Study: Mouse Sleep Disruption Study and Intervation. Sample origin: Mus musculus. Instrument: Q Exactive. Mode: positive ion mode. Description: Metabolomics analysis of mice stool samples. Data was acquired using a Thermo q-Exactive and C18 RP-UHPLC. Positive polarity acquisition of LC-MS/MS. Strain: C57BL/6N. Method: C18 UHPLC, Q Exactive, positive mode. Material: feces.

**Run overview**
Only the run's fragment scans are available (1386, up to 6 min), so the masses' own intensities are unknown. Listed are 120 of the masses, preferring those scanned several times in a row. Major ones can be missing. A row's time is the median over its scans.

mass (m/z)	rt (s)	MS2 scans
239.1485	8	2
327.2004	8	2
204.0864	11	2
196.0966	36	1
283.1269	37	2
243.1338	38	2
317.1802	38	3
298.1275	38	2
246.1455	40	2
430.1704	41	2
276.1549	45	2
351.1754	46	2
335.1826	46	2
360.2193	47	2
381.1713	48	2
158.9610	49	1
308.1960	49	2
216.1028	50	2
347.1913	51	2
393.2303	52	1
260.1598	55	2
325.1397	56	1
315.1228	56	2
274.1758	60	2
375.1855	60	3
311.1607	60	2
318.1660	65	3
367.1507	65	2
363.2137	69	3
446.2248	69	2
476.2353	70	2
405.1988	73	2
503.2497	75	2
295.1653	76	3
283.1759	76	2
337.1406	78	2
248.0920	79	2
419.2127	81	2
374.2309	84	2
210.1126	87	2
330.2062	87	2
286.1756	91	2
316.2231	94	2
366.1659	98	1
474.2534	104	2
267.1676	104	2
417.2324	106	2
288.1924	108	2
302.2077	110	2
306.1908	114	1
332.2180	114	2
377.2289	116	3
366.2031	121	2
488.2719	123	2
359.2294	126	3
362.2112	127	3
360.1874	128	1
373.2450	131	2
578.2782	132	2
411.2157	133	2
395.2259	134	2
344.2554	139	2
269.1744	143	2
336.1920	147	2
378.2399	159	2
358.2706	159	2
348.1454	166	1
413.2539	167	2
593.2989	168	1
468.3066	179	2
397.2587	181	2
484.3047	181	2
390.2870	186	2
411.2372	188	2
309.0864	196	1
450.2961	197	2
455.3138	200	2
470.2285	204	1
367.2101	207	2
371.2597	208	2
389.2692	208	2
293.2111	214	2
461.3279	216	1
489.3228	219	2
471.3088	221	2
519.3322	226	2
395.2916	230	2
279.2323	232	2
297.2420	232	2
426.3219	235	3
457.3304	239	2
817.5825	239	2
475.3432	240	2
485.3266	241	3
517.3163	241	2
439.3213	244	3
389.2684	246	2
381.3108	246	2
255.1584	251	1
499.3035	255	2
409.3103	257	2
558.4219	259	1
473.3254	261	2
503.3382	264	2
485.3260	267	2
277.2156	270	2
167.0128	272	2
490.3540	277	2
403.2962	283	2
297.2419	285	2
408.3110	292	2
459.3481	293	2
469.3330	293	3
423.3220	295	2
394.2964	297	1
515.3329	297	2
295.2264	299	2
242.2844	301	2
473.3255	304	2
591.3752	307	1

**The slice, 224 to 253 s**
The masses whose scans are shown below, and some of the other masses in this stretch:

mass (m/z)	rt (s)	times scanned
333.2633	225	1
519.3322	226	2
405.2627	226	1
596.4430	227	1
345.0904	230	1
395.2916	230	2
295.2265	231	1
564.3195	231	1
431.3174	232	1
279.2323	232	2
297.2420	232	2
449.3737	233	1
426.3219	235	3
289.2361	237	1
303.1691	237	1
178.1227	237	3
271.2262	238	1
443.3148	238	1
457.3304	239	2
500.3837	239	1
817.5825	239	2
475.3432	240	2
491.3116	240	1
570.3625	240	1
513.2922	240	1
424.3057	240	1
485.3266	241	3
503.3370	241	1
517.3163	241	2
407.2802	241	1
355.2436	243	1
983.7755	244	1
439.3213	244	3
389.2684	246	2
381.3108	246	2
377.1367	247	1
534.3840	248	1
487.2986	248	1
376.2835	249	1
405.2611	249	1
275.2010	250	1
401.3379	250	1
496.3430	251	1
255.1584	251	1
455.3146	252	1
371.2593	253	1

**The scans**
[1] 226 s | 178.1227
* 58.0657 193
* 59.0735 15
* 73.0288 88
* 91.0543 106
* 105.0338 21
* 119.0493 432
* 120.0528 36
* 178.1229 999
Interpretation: Ion formula C11H16NO+; adduct and structure open. Likely class: Benzene and substituted derivatives.
Assigned peaks: 178.1229 = C11H16NO+ precursor; 119.0493 = C8H7O+ loss of C3H9N; 105.0338 = C7H5O+ loss of C4H11N; 91.0543 = C7H7+ loss of C4H9NO; 58.0657 = C3H8N+ loss of C8H8O
Structure candidates for C11H16NO [M]+, most likely first: (3-formylphenyl)methyl-trimethylazanium, C[N+](C)(C)Cc1cccc(C=O)c1 (0.34); (2-formylphenyl)methyl-trimethylazanium, C[N+](C)(C)Cc1ccccc1C=O (0.27); trimethyl(phenacyl)azanium, C[N+](C)(C)CC(=O)c1ccccc1 (0.16); (4-formylphenyl)methyl-trimethylazanium, C[N+](C)(C)Cc1ccc(C=O)cc1 (0.04); not listed (0.19)

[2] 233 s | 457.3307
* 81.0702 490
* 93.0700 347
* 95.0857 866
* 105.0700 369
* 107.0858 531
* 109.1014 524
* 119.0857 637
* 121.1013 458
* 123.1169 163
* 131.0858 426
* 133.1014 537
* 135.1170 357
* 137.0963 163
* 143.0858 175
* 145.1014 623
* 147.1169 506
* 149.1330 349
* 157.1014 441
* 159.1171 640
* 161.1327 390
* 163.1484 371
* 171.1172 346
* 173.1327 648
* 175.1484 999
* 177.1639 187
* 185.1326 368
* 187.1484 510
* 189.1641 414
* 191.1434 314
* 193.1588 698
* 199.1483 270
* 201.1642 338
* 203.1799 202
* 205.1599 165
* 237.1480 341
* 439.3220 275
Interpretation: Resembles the [M+H-H2O]+ spectrum of Asiatic Acid (CC1CCC2(C(=O)O)CCC3(C)C(=CCC4C5(C)CC(O)C(O)C(C)(CO)C5CCC43C)C2C1C, m/z 471.3469); the precursor differs by -CH2. That gives C29H45O4+. The scaffold is a hypothesis.
Assigned peaks: 439.3220 = C29H43O3+ loss of H2O; 205.1599 = C14H21O+; 203.1799 = C15H23+; 201.1642 = C15H21+; 199.1483 = C15H19+; 191.1434 = C13H19O+; 189.1641 = C14H21+; 187.1484 = C14H19+; 185.1326 = C14H17+; 177.1639 = C13H21+; 175.1484 = C13H19+; 173.1327 = C13H17+; 171.1172 = C13H15+; 163.1484 = C12H19+; 161.1327 = C12H17+; 159.1171 = C12H15+; 157.1014 = C12H13+; 149.1330 = C11H17+; 147.1169 = C11H15+; 145.1014 = C11H13+; 143.0858 = C11H11+; 135.1170 = C10H15+; 133.1014 = C10H13+; 131.0858 = C10H11+; 121.1013 = C9H13+; 119.0857 = C9H11+; 109.1014 = C8H13+; 107.0858 = C8H11+; 105.0700 = C8H9+; 95.0857 = C7H11+; 93.0700 = C7H9+; 81.0702 = C6H9+

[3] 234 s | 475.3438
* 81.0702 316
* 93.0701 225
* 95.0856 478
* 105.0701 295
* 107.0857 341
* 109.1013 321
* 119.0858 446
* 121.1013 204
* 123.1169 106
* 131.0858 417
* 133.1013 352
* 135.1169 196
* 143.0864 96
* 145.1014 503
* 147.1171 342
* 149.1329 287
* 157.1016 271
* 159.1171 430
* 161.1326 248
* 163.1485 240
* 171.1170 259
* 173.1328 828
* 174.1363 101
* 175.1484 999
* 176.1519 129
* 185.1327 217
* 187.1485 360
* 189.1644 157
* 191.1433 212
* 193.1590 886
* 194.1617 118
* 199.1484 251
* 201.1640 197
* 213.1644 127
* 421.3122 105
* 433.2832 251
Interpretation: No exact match. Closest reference: ilexgeninA, CC1CCC2(C(=O)O)CCC3(C)C(=CCC4C5(C)CCC(O)C(C)(C(=O)O)C5CCC43C)C2C1(C)O ([M+H]+ 503.3367), shifted by -27.9949 (-CO). So [M+H]+ of C29H46O5. The scaffold is a hypothesis.
Assigned peaks: 421.3122 = C29H41O2+ loss of 3 H2O; 213.1644 = C16H21+; 201.1640 = C15H21+; 199.1484 = C15H19+; 193.1590 = C13H21O+; 191.1433 = C13H19O+; 189.1644 = C14H21+; 187.1485 = C14H19+; 185.1327 = C14H17+; 175.1484 = C13H19+; 173.1328 = C13H17+; 171.1170 = C13H15+; 163.1485 = C12H19+; 161.1326 = C12H17+; 159.1171 = C12H15+; 157.1016 = C12H13+; 149.1329 = C11H17+; 147.1171 = C11H15+; 145.1014 = C11H13+; 135.1169 = C10H15+; 133.1013 = C10H13+; 131.0858 = C10H11+; 121.1013 = C9H13+; 119.0858 = C9H11+; 109.1013 = C8H13+; 107.0857 = C8H11+; 105.0701 = C8H9+; 95.0856 = C7H11+; 93.0701 = C7H9+; 81.0702 = C6H9+

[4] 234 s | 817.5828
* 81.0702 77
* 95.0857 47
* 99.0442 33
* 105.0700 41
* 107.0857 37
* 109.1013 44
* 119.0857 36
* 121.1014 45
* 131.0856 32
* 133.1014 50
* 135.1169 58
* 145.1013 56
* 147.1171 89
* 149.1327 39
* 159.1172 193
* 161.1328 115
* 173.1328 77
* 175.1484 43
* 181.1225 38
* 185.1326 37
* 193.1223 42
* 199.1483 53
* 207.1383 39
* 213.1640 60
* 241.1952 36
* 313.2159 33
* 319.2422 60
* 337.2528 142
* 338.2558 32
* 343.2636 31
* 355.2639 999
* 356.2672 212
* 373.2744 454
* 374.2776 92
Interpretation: Ion formula C48H81O10+; adduct and structure open. Likely class: Steroids and steroid derivatives.
Assigned peaks: 373.2744 = C24H37O3+; 355.2639 = C24H35O2+; 337.2528 = C24H33O+; 319.2422 = C24H31+; 213.1640 = C16H21+; 199.1483 = C15H19+; 193.1223 = C12H17O2+; 175.1484 = C13H19+; 173.1328 = C13H17+; 161.1328 = C12H17+; 159.1172 = C12H15+; 147.1171 = C11H15+; 145.1013 = C11H13+; 135.1169 = C10H15+; 133.1014 = C10H13+; 121.1014 = C9H13+; 109.1013 = C8H13+; 105.0700 = C8H9+; 95.0857 = C7H11+; 81.0702 = C6H9+

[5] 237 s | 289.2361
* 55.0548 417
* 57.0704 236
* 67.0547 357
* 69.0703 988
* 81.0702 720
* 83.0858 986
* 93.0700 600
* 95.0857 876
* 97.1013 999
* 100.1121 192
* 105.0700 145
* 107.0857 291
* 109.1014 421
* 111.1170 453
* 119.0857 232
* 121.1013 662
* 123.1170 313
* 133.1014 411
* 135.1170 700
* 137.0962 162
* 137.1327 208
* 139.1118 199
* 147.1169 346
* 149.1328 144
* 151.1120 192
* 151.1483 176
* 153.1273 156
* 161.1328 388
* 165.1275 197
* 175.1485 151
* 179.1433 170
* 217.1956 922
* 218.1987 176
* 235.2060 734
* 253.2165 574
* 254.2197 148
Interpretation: Likely formula C16H32O4 ([M+H]+, ion C16H33O4+). Likely class: Fatty Acyls.
Assigned peaks: 253.2165 = C16H29O2+ loss of 2 H2O; 235.2060 = C16H27O+ loss of 3 H2O; 217.1956 = C16H25+; 175.1485 = C13H19+; 153.1273 = C10H17O+; 151.1483 = C11H19+; 151.1120 = C10H15O+; 149.1328 = C11H17+; 147.1169 = C11H15+; 139.1118 = C9H15O+; 137.1327 = C10H17+; 137.0962 = C9H13O+; 135.1170 = C10H15+; 133.1014 = C10H13+; 123.1170 = C9H15+; 121.1013 = C9H13+; 119.0857 = C9H11+; 111.1170 = C8H15+ loss of C8H18O4; 109.1014 = C8H13+; 107.0857 = C8H11+; 105.0700 = C8H9+; 97.1013 = C7H13+ loss of C9H20O4; 95.0857 = C7H11+; 93.0700 = C7H9+; 83.0858 = C6H11+; 81.0702 = C6H9+; 69.0703 = C5H9+; 67.0547 = C5H7+; 57.0704 = C4H9+; 55.0548 = C4H7+
Structure candidates for C16H32O4 [M+H]+, most likely first: 10,16-dihydroxyhexadecanoic acid, O=C(O)CCCCCCCCC(O)CCCCCCO (0.13); 9,16-dihydroxy-palmitic acid, O=C(O)CCCCCCCC(O)CCCCCCCO (0.05); 11,16-dihydroxyhexadecanoic acid, O=C(O)CCCCCCCCCC(O)CCCCCO (0.03); not listed (0.79)

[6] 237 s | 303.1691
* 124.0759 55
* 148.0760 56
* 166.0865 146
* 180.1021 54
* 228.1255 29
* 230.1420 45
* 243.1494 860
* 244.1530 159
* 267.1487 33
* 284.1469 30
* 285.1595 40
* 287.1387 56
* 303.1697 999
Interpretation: Tentatively CCC1=C(C)C(=O)NC1=Cc1[nH]c(C)c(CCC(=O)O)c1C or a related isomer (C17H22N2O3, [M+H]+). Likely class: Tetrapyrroles and derivatives.
Assigned peaks: 303.1697 = C17H23N2O3+ precursor; 287.1387 = C16H19N2O3+ loss of CH4; 285.1595 = C17H21N2O2+ loss of H2O; 243.1494 = C15H19N2O+ loss of C2H4O2; 180.1021 = C10H14NO2+ loss of C7H9NO; 166.0865 = C9H12NO2+ loss of C8H11NO; 148.0760 = C9H10NO+ loss of C8H13NO2; 124.0759 = C7H10NO+ loss of C10H13NO2
Structure candidates for C17H22N2O3 [M+H]+, most likely first: CCC1=C(C)C(=O)NC1=Cc1[nH]c(C)c(CCC(=O)O)c1C (0.20); CCC1=C(CC)C(=Cc2[nH]cc(CCC(=O)O)c2C)NC1=O (0.04); CCC1=C(C)C(=O)NC1=Cc1cc(C)c(CCCC(=O)O)[nH]1 (0.03); not listed (0.73)

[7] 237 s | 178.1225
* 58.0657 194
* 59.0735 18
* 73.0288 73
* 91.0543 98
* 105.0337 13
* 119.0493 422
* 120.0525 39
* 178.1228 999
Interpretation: Ion formula C11H16NO+; adduct and structure open.
Assigned peaks: 178.1228 = C11H16NO+ precursor; 119.0493 = C8H7O+ loss of C3H9N; 91.0543 = C7H7+ loss of C4H9NO; 58.0657 = C3H8N+ loss of C8H8O
Structure candidates for C11H16NO [M]+, most likely first: (3-formylphenyl)methyl-trimethylazanium, C[N+](C)(C)Cc1cccc(C=O)c1 (0.34); (2-formylphenyl)methyl-trimethylazanium, C[N+](C)(C)Cc1ccccc1C=O (0.27); trimethyl(phenacyl)azanium, C[N+](C)(C)CC(=O)c1ccccc1 (0.16); (4-formylphenyl)methyl-trimethylazanium, C[N+](C)(C)Cc1ccc(C=O)cc1 (0.04); not listed (0.19)

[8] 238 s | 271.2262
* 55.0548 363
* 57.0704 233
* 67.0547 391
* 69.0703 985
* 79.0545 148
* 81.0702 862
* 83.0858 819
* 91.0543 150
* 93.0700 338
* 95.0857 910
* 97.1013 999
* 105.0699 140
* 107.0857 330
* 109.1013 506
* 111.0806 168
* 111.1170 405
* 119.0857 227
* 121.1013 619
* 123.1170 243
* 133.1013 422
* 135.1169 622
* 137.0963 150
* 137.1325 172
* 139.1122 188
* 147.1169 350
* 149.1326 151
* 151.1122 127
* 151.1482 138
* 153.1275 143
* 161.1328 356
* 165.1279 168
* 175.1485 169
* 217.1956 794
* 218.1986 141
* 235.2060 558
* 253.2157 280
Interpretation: Elutes with scan 5, and the two masses fit one molecule, C16H32O4, as [M+H]+ there and [M+H-H2O]+ here. So this ion is probably C16H31O3+.
Assigned peaks: 253.2157 = C16H29O2+ loss of H2O; 235.2060 = C16H27O+ loss of 2 H2O; 217.1956 = C16H25+ loss of 3 H2O; 175.1485 = C13H19+; 153.1275 = C10H17O+ loss of C6H14O2; 151.1482 = C11H19+ loss of C5H12O3; 149.1326 = C11H17+; 147.1169 = C11H15+; 139.1122 = C9H15O+ loss of C7H16O2; 137.1325 = C10H17+ loss of C6H14O3; 137.0963 = C9H13O+; 135.1169 = C10H15+; 133.1013 = C10H13+; 123.1170 = C9H15+ loss of C7H16O3; 121.1013 = C9H13+; 119.0857 = C9H11+; 111.1170 = C8H15+ loss of C8H16O3; 111.0806 = C7H11O+ loss of C9H20O2; 109.1013 = C8H13+ loss of C8H18O3; 107.0857 = C8H11+; 105.0699 = C8H9+; 97.1013 = C7H13+ loss of C9H18O3; 95.0857 = C7H11+ loss of C9H20O3; 93.0700 = C7H9+; 91.0543 = C7H7+; 83.0858 = C6H11+ loss of C10H20O3; 81.0702 = C6H9+ loss of C10H22O3; 79.0545 = C6H7+; 69.0703 = C5H9+; 67.0547 = C5H7+; 57.0704 = C4H9+; 55.0548 = C4H7+

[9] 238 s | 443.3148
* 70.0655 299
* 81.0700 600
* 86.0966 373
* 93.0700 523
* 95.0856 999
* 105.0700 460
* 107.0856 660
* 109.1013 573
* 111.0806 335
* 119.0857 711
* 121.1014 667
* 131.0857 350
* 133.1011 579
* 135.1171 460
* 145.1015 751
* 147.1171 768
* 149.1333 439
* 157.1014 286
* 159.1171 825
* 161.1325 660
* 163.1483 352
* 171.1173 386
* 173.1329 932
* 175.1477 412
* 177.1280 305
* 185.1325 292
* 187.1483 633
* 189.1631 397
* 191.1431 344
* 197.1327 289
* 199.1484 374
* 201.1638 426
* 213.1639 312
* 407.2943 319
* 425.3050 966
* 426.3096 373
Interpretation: Precursor loses H2O to 425.3050, 2 H2O to 407.2943. By mass alone: 173.1329 C13H17+, 171.1173 C13H15+, 163.1483 C12H19+, 161.1325 C12H17+, 159.1171 C12H15+, 157.1014 C12H13+, 149.1333 C11H17+, 147.1171 C11H15+, 145.1015 C11H13+, 135.1171 C10H15+, 133.1011 C10H13+, 131.0857 C10H11+, 121.1014 C9H13+, 119.0857 C9H11+, 109.1013 C8H13+, 107.0856 C8H11+, 105.0700 C8H9+, 95.0856 C7H11+, 93.0700 C7H9+, 86.0966 C5H12N+, 81.0700 C6H9+, 70.0655 C4H8N+.

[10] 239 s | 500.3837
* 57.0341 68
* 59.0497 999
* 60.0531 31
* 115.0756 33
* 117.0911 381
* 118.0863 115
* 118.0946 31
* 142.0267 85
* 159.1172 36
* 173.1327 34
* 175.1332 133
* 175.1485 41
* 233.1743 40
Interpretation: [M+NH4]+ of C24H50O9; best candidate, uncertain: PPG (8), CC(O)COC(C)COC(C)COC(C)COC(C)COC(C)COC(C)COC(C)CO.
Assigned peaks: 233.1743 = C12H25O4+; 175.1485 = C13H19+; 175.1332 = C9H19O3+; 117.0911 = C6H13O2+; 59.0497 = C3H7O+; 57.0341 = C3H5O+
Structure candidates for C24H50O9 [M+NH4]+, most likely first: PPG (8), CC(O)COC(C)COC(C)COC(C)COC(C)COC(C)COC(C)COC(C)CO (0.69); CC(O)COC(C)COC(C)COC(C)COCC(C)OCC(C)OCC(C)OCC(C)O (0.06); not listed (0.25)

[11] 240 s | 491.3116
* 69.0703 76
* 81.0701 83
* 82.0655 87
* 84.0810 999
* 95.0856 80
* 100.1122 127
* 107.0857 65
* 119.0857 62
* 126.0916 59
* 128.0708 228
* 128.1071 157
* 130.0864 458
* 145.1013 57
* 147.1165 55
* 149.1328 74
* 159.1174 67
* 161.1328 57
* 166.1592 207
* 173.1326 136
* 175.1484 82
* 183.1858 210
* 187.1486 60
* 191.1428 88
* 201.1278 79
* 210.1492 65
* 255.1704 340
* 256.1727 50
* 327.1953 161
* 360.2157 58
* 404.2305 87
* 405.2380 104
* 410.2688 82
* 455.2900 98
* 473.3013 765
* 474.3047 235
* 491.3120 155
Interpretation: Ion formula probably C27H43N2O6+.
Assigned peaks: 491.3120 = C27H43N2O6+ precursor; 473.3013 = C27H41N2O5+ loss of H2O; 455.2900 = C27H39N2O4+ loss of 2 H2O; 410.2688 = C26H36NO3+; 405.2380 = C22H33N2O5+ loss of C5H10O; 360.2157 = C21H30NO4+ loss of C6H13NO2; 327.1953 = C21H27O3+ loss of C6H16N2O3; 255.1704 = C13H23N2O3+; 210.1492 = C12H20NO2+; 201.1278 = C14H17O+; 191.1428 = C13H19O+; 187.1486 = C14H19+; 183.1858 = C11H23N2+; 175.1484 = C13H19+; 173.1326 = C13H17+; 166.1592 = C11H20N+; 161.1328 = C12H17+; 159.1174 = C12H15+; 149.1328 = C11H17+; 147.1165 = C11H15+; 145.1013 = C11H13+; 128.1071 = C7H14NO+; 128.0708 = C6H10NO2+; 126.0916 = C7H12NO+; 119.0857 = C9H11+; 107.0857 = C8H11+; 100.1122 = C6H14N+; 95.0856 = C7H11+; 84.0810 = C5H10N+; 82.0655 = C5H8N+; 81.0701 = C6H9+; 69.0703 = C5H9+

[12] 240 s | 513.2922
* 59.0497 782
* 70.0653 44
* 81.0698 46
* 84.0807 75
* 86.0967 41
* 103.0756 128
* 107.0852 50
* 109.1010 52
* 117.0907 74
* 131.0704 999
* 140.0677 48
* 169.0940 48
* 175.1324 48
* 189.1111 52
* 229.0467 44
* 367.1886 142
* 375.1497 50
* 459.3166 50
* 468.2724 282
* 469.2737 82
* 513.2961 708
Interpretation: Ion formula probably C27H42N2NaO6+. Another ion of the same compound would help confirm this.
Assigned peaks: 513.2961 = C27H42N2NaO6+ precursor; 468.2724 = C26H39NNaO5+ loss of CH3NO; 175.1324 = C9H19O3+; 169.0940 = C6H14N2NaO2+; 140.0677 = C5H11NNaO2+; 131.0704 = C6H11O3+; 117.0907 = C6H13O2+; 109.1010 = C8H13+; 107.0852 = C8H11+; 103.0756 = C5H11O2+; 86.0967 = C5H12N+; 84.0807 = C5H10N+; 81.0698 = C6H9+; 70.0653 = C4H8N+; 59.0497 = C3H7O+

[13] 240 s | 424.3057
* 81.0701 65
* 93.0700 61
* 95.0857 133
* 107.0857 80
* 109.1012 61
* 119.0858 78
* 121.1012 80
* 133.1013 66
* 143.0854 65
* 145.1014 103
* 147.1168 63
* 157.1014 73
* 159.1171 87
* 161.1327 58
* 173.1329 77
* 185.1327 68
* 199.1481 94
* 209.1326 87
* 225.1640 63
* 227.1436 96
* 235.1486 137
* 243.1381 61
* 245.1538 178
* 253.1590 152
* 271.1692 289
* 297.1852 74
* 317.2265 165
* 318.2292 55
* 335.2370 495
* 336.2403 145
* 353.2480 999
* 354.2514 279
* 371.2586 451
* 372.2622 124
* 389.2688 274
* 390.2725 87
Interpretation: [M+NH4]+ of C24H38O5; best candidate, uncertain: 7-Ketodeoxycholic acid, CC(CCC(=O)O)C1CCC2C3C(=O)CC4CC(O)CCC4(C)C3CC(O)C12C. Likely class: Steroids and steroid derivatives.
Assigned peaks: 389.2688 = C24H37O4+ loss of H2O + NH3; 371.2586 = C24H35O3+ loss of 2 H2O + NH3; 353.2480 = C24H33O2+; 335.2370 = C24H31O+; 227.1436 = C16H19O+; 225.1640 = C17H21+; 209.1326 = C16H17+; 199.1481 = C15H19+; 185.1327 = C14H17+; 173.1329 = C13H17+; 161.1327 = C12H17+; 159.1171 = C12H15+; 157.1014 = C12H13+; 147.1168 = C11H15+; 145.1014 = C11H13+; 143.0854 = C11H11+; 133.1013 = C10H13+; 121.1012 = C9H13+; 119.0858 = C9H11+; 109.1012 = C8H13+; 107.0857 = C8H11+; 95.0857 = C7H11+; 93.0700 = C7H9+; 81.0701 = C6H9+
Structure candidates for C24H38O5 [M+NH4]+, most likely first: 7-Ketodeoxycholic acid, CC(CCC(=O)O)C1CCC2C3C(=O)CC4CC(O)CCC4(C)C3CC(O)C12C (0.66); not listed (0.34)

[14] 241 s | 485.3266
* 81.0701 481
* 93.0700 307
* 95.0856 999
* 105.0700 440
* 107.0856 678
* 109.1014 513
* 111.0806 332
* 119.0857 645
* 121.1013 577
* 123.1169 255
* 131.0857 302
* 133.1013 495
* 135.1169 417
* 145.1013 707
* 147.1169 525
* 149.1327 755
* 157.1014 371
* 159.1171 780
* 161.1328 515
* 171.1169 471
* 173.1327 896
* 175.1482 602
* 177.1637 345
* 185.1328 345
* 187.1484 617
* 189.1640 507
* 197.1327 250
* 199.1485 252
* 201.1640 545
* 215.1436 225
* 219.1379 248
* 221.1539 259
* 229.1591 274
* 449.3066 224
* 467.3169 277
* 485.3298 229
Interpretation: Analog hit: Asiatic Acid | CC1CCC2(C(=O)O)CCC3(C)C(=CCC4C5(C)CC(O)C(O)C(C)(CO)C5CCC43C)C2C1C | [M+H-H2O]+ | delta +13.9793 | +O -H2. Ion formula C30H45O5+. Most simply CH2 oxidized to a carbonyl, position undetermined. The link is tentative.
Assigned peaks: 485.3298 = C30H45O5+ precursor; 467.3169 = C30H43O4+ loss of H2O; 449.3066 = C30H41O3+ loss of 2 H2O; 229.1591 = C16H21O+; 219.1379 = C14H19O2+; 215.1436 = C15H19O+; 201.1640 = C15H21+; 199.1485 = C15H19+; 189.1640 = C14H21+; 187.1484 = C14H19+; 177.1637 = C13H21+; 175.1482 = C13H19+; 173.1327 = C13H17+; 171.1169 = C13H15+; 161.1328 = C12H17+; 159.1171 = C12H15+; 157.1014 = C12H13+; 149.1327 = C11H17+; 147.1169 = C11H15+; 145.1013 = C11H13+; 135.1169 = C10H15+; 133.1013 = C10H13+; 131.0857 = C10H11+; 121.1013 = C9H13+; 119.0857 = C9H11+; 109.1014 = C8H13+; 107.0856 = C8H11+; 105.0700 = C8H9+; 95.0856 = C7H11+; 93.0700 = C7H9+; 81.0701 = C6H9+

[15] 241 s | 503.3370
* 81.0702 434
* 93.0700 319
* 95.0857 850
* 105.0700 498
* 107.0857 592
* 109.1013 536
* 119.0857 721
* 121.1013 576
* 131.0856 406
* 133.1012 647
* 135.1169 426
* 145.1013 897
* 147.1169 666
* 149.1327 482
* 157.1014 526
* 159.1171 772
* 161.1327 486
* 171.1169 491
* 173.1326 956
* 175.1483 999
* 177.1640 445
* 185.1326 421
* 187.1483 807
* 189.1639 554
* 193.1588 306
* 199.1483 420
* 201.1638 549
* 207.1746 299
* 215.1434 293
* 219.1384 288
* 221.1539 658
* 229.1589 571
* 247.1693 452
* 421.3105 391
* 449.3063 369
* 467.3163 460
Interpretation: Tentative: ilexgeninA (C30H46O6, [M+H]+), O=C(O)C12CCC(C)C(C)(O)C1C1=CCC3C4(C)CCC(O)C(C)(C(=O)O)C4CCC3(C)C1(C)CC2, or a close isomer.
Assigned peaks: 467.3163 = C30H43O4+ loss of 2 H2O; 421.3105 = C29H41O2+; 247.1693 = C16H23O2+; 221.1539 = C14H21O2+; 219.1384 = C14H19O2+; 201.1638 = C15H21+; 199.1483 = C15H19+; 193.1588 = C13H21O+; 189.1639 = C14H21+; 187.1483 = C14H19+; 185.1326 = C14H17+; 177.1640 = C13H21+; 175.1483 = C13H19+; 173.1326 = C13H17+; 171.1169 = C13H15+; 161.1327 = C12H17+; 159.1171 = C12H15+; 157.1014 = C12H13+; 149.1327 = C11H17+; 147.1169 = C11H15+; 145.1013 = C11H13+; 135.1169 = C10H15+; 133.1012 = C10H13+; 131.0856 = C10H11+; 121.1013 = C9H13+; 119.0857 = C9H11+; 109.1013 = C8H13+; 107.0857 = C8H11+; 105.0700 = C8H9+; 95.0857 = C7H11+; 93.0700 = C7H9+; 81.0702 = C6H9+

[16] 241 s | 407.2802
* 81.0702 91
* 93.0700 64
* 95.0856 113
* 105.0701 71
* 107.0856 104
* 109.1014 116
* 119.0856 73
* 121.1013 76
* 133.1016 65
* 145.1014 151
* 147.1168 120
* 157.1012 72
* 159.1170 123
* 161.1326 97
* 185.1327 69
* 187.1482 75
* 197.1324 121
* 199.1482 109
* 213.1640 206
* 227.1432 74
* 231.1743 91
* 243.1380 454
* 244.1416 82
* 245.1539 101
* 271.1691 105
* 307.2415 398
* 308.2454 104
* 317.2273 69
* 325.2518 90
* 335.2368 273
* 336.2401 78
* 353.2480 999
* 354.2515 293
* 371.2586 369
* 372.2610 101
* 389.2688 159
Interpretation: Comes out with scan 13, and the two masses fit one molecule, C24H38O5, as [M+NH4]+ there and [M+H]+ here. Without that clue: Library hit: 3-alpha-7-beta-12-keto; C24H38O5; [M+H]+; CC(CCC(=O)O)C1CCC2C3C(O)CC4CC(O)CCC4(C)C3CC(=O)C12C.
Assigned peaks: 389.2688 = C24H37O4+ loss of H2O; 371.2586 = C24H35O3+ loss of 2 H2O; 353.2480 = C24H33O2+ loss of 3 H2O; 335.2368 = C24H31O+; 325.2518 = C23H33O+; 317.2273 = C24H29+; 307.2415 = C23H31+; 245.1539 = C16H21O2+ loss of C8H18O3; 231.1743 = C16H23O+ loss of C8H16O4; 213.1640 = C16H21+ loss of C8H18O5; 199.1482 = C15H19+; 197.1324 = C15H17+; 185.1327 = C14H17+; 161.1326 = C12H17+; 159.1170 = C12H15+; 157.1012 = C12H13+; 147.1168 = C11H15+; 145.1014 = C11H13+; 133.1016 = C10H13+; 121.1013 = C9H13+; 119.0856 = C9H11+; 109.1014 = C8H13+; 107.0856 = C8H11+; 105.0701 = C8H9+; 95.0856 = C7H11+; 93.0700 = C7H9+; 81.0702 = C6H9+

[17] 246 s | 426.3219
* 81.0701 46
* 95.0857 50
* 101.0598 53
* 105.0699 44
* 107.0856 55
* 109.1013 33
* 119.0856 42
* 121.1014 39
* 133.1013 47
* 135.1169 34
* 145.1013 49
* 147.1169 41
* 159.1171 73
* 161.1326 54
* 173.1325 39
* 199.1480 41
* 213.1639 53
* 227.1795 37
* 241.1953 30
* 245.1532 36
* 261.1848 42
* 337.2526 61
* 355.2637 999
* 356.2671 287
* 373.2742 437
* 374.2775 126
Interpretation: C24H40O5, seen as [M+NH4]+. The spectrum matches cholic acid, CC(CCC(=O)O)C1CCC2C3C(O)CC4CC(O)CCC4(C)C3CC(O)C12C (MSI level 2). Isomers are not excluded.
Assigned peaks: 373.2742 = C24H37O3+ loss of 2 H2O + NH3; 355.2637 = C24H35O2+; 337.2526 = C24H33O+; 227.1795 = C17H23+; 213.1639 = C16H21+; 199.1480 = C15H19+; 173.1325 = C13H17+; 161.1326 = C12H17+; 159.1171 = C12H15+; 147.1169 = C11H15+; 145.1013 = C11H13+; 135.1169 = C10H15+; 133.1013 = C10H13+; 121.1014 = C9H13+; 119.0856 = C9H11+; 107.0856 = C8H11+; 105.0699 = C8H9+; 101.0598 = C5H9O2+; 95.0857 = C7H11+; 81.0701 = C6H9+

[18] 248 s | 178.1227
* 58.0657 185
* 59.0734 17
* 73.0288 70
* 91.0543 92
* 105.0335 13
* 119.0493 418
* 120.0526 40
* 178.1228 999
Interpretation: Ion formula C11H16NO+; adduct and structure open.
Assigned peaks: 178.1228 = C11H16NO+ precursor; 119.0493 = C8H7O+ loss of C3H9N; 91.0543 = C7H7+ loss of C4H9NO; 58.0657 = C3H8N+ loss of C8H8O
Structure candidates for C11H16NO [M]+, most likely first: (3-formylphenyl)methyl-trimethylazanium, C[N+](C)(C)Cc1cccc(C=O)c1 (0.34); (2-formylphenyl)methyl-trimethylazanium, C[N+](C)(C)Cc1ccccc1C=O (0.27); trimethyl(phenacyl)azanium, C[N+](C)(C)CC(=O)c1ccccc1 (0.16); (4-formylphenyl)methyl-trimethylazanium, C[N+](C)(C)Cc1ccc(C=O)cc1 (0.04); not listed (0.19)

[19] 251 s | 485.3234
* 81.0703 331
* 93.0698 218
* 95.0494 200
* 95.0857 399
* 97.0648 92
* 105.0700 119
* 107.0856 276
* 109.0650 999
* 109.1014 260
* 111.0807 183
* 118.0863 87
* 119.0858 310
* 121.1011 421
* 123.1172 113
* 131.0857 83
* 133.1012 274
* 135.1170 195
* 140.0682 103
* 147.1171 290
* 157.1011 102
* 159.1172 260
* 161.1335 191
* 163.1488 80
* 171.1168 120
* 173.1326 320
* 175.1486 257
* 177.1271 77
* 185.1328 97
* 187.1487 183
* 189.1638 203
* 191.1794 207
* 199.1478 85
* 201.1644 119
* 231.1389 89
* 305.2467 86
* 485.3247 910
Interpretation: Comes out with scan 15, and the two masses fit one molecule, C30H46O6, as [M+H]+ there and [M+H-H2O]+ here. So this ion is probably C30H45O5+.
Assigned peaks: 485.3247 = C30H45O5+ precursor; 199.1478 = C15H19+; 189.1638 = C14H21+; 187.1487 = C14H19+; 177.1271 = C12H17O+; 175.1486 = C13H19+; 173.1326 = C13H17+; 171.1168 = C13H15+; 163.1488 = C12H19+; 161.1335 = C12H17+; 159.1172 = C12H15+; 157.1011 = C12H13+; 147.1171 = C11H15+; 135.1170 = C10H15+; 133.1012 = C10H13+; 131.0857 = C10H11+; 123.1172 = C9H15+; 121.1011 = C9H13+; 119.0858 = C9H11+; 111.0807 = C7H11O+; 109.1014 = C8H13+; 109.0650 = C7H9O+; 107.0856 = C8H11+; 105.0700 = C8H9+; 97.0648 = C6H9O+; 95.0857 = C7H11+; 95.0494 = C6H7O+; 93.0698 = C7H9+; 81.0703 = C6H9+

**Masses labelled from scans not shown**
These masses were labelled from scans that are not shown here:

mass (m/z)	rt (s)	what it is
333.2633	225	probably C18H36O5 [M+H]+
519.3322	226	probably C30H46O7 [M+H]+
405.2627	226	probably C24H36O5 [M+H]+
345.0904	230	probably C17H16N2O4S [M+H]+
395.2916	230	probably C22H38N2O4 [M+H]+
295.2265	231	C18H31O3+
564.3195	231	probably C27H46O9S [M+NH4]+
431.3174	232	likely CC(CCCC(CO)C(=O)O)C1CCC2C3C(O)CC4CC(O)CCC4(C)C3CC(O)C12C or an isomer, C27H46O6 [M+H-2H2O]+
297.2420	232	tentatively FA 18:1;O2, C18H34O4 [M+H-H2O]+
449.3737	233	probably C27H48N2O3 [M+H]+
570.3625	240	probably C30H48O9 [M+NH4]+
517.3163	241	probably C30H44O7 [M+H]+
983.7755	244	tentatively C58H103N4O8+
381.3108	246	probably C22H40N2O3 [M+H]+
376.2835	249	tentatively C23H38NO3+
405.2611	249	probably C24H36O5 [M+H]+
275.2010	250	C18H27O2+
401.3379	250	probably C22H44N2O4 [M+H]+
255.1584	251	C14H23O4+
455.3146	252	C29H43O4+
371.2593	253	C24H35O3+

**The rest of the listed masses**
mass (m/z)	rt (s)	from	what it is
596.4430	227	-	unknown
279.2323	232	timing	probably [M+H-2H2O]+ of the molecule that gives 297.2420 (tentatively FA 18:1;O2)
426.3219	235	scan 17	putatively cholic acid, C24H40O5 [M+NH4]+
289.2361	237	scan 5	probably C16H32O4 [M+H]+
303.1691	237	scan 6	tentatively CCC1=C(C)C(=O)NC1=Cc1[nH]c(C)c(CCC(=O)O)c1C or an isomer, C17H22N2O3 [M+H]+
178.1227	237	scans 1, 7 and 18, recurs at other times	C11H16NO+ (perhaps background, or a peak's tail)
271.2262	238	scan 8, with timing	probably [M+H-H2O]+ of the molecule that gives 289.2361 (C16H32O4)
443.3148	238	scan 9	unknown
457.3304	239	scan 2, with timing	probably [M+H-H2O]+ of the molecule that gives 475.3432 (C29H46O5)
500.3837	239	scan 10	tentatively PPG (8), C24H50O9 [M+NH4]+, usually a lab contaminant
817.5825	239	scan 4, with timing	probably [2M+H]+ of the molecule that gives 426.3219 (putatively cholic acid)
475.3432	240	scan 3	probably C29H46O5 [M+H]+
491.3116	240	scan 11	tentatively C27H43N2O6+
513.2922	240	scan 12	tentatively C27H42N2NaO6+
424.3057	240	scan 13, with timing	tentatively 7-Ketodeoxycholic acid, C24H38O5 [M+NH4]+, though it may just be [M+NH4]+ of the molecule that gives 407.2802 (putatively 3-alpha-7-beta-12-keto)
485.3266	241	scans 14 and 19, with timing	probably [M+H-H2O]+ of the molecule that gives 503.3370 (tentatively ilexgeninA or an isomer)
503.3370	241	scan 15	tentatively ilexgeninA or an isomer, C30H46O6 [M+H]+
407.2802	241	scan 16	putatively 3-alpha-7-beta-12-keto, C24H38O5 [M+H]+
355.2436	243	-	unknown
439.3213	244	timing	probably [M+H-2H2O]+ of the molecule that gives 475.3432 (C29H46O5)
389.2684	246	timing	probably [M+H-H2O]+ of the molecule that gives 407.2802 (putatively 3-alpha-7-beta-12-keto)
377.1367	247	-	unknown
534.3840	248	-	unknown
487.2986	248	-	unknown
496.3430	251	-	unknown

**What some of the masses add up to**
- At 232 s, 2 masses probably come from one molecule, tentatively FA 18:1;O2 (C18H34O4): 297.2420 [M+H-H2O]+ and 279.2323 [M+H-2H2O]+.
- At 235 s, 2 masses probably come from one molecule, putatively cholic acid (C24H40O5): 426.3219 [M+NH4]+ and 817.5825 [2M+H]+.
- At 237 s, 2 masses probably come from one molecule, C16H32O4: 289.2361 [M+H]+ and 271.2262 [M+H-H2O]+.
- At 240 s, 3 masses probably come from one molecule, C29H46O5: 475.3432 [M+H]+, 457.3304 [M+H-H2O]+ and 439.3213 [M+H-2H2O]+.
- At 241 s, 2 masses probably come from one molecule, tentatively ilexgeninA or an isomer (C30H46O6): 503.3370 [M+H]+ and 485.3266 [M+H-H2O]+.
- At 241 s, 2 masses probably come from one molecule, putatively 3-alpha-7-beta-12-keto (C24H38O5): 407.2802 [M+H]+ and 389.2684 [M+H-H2O]+.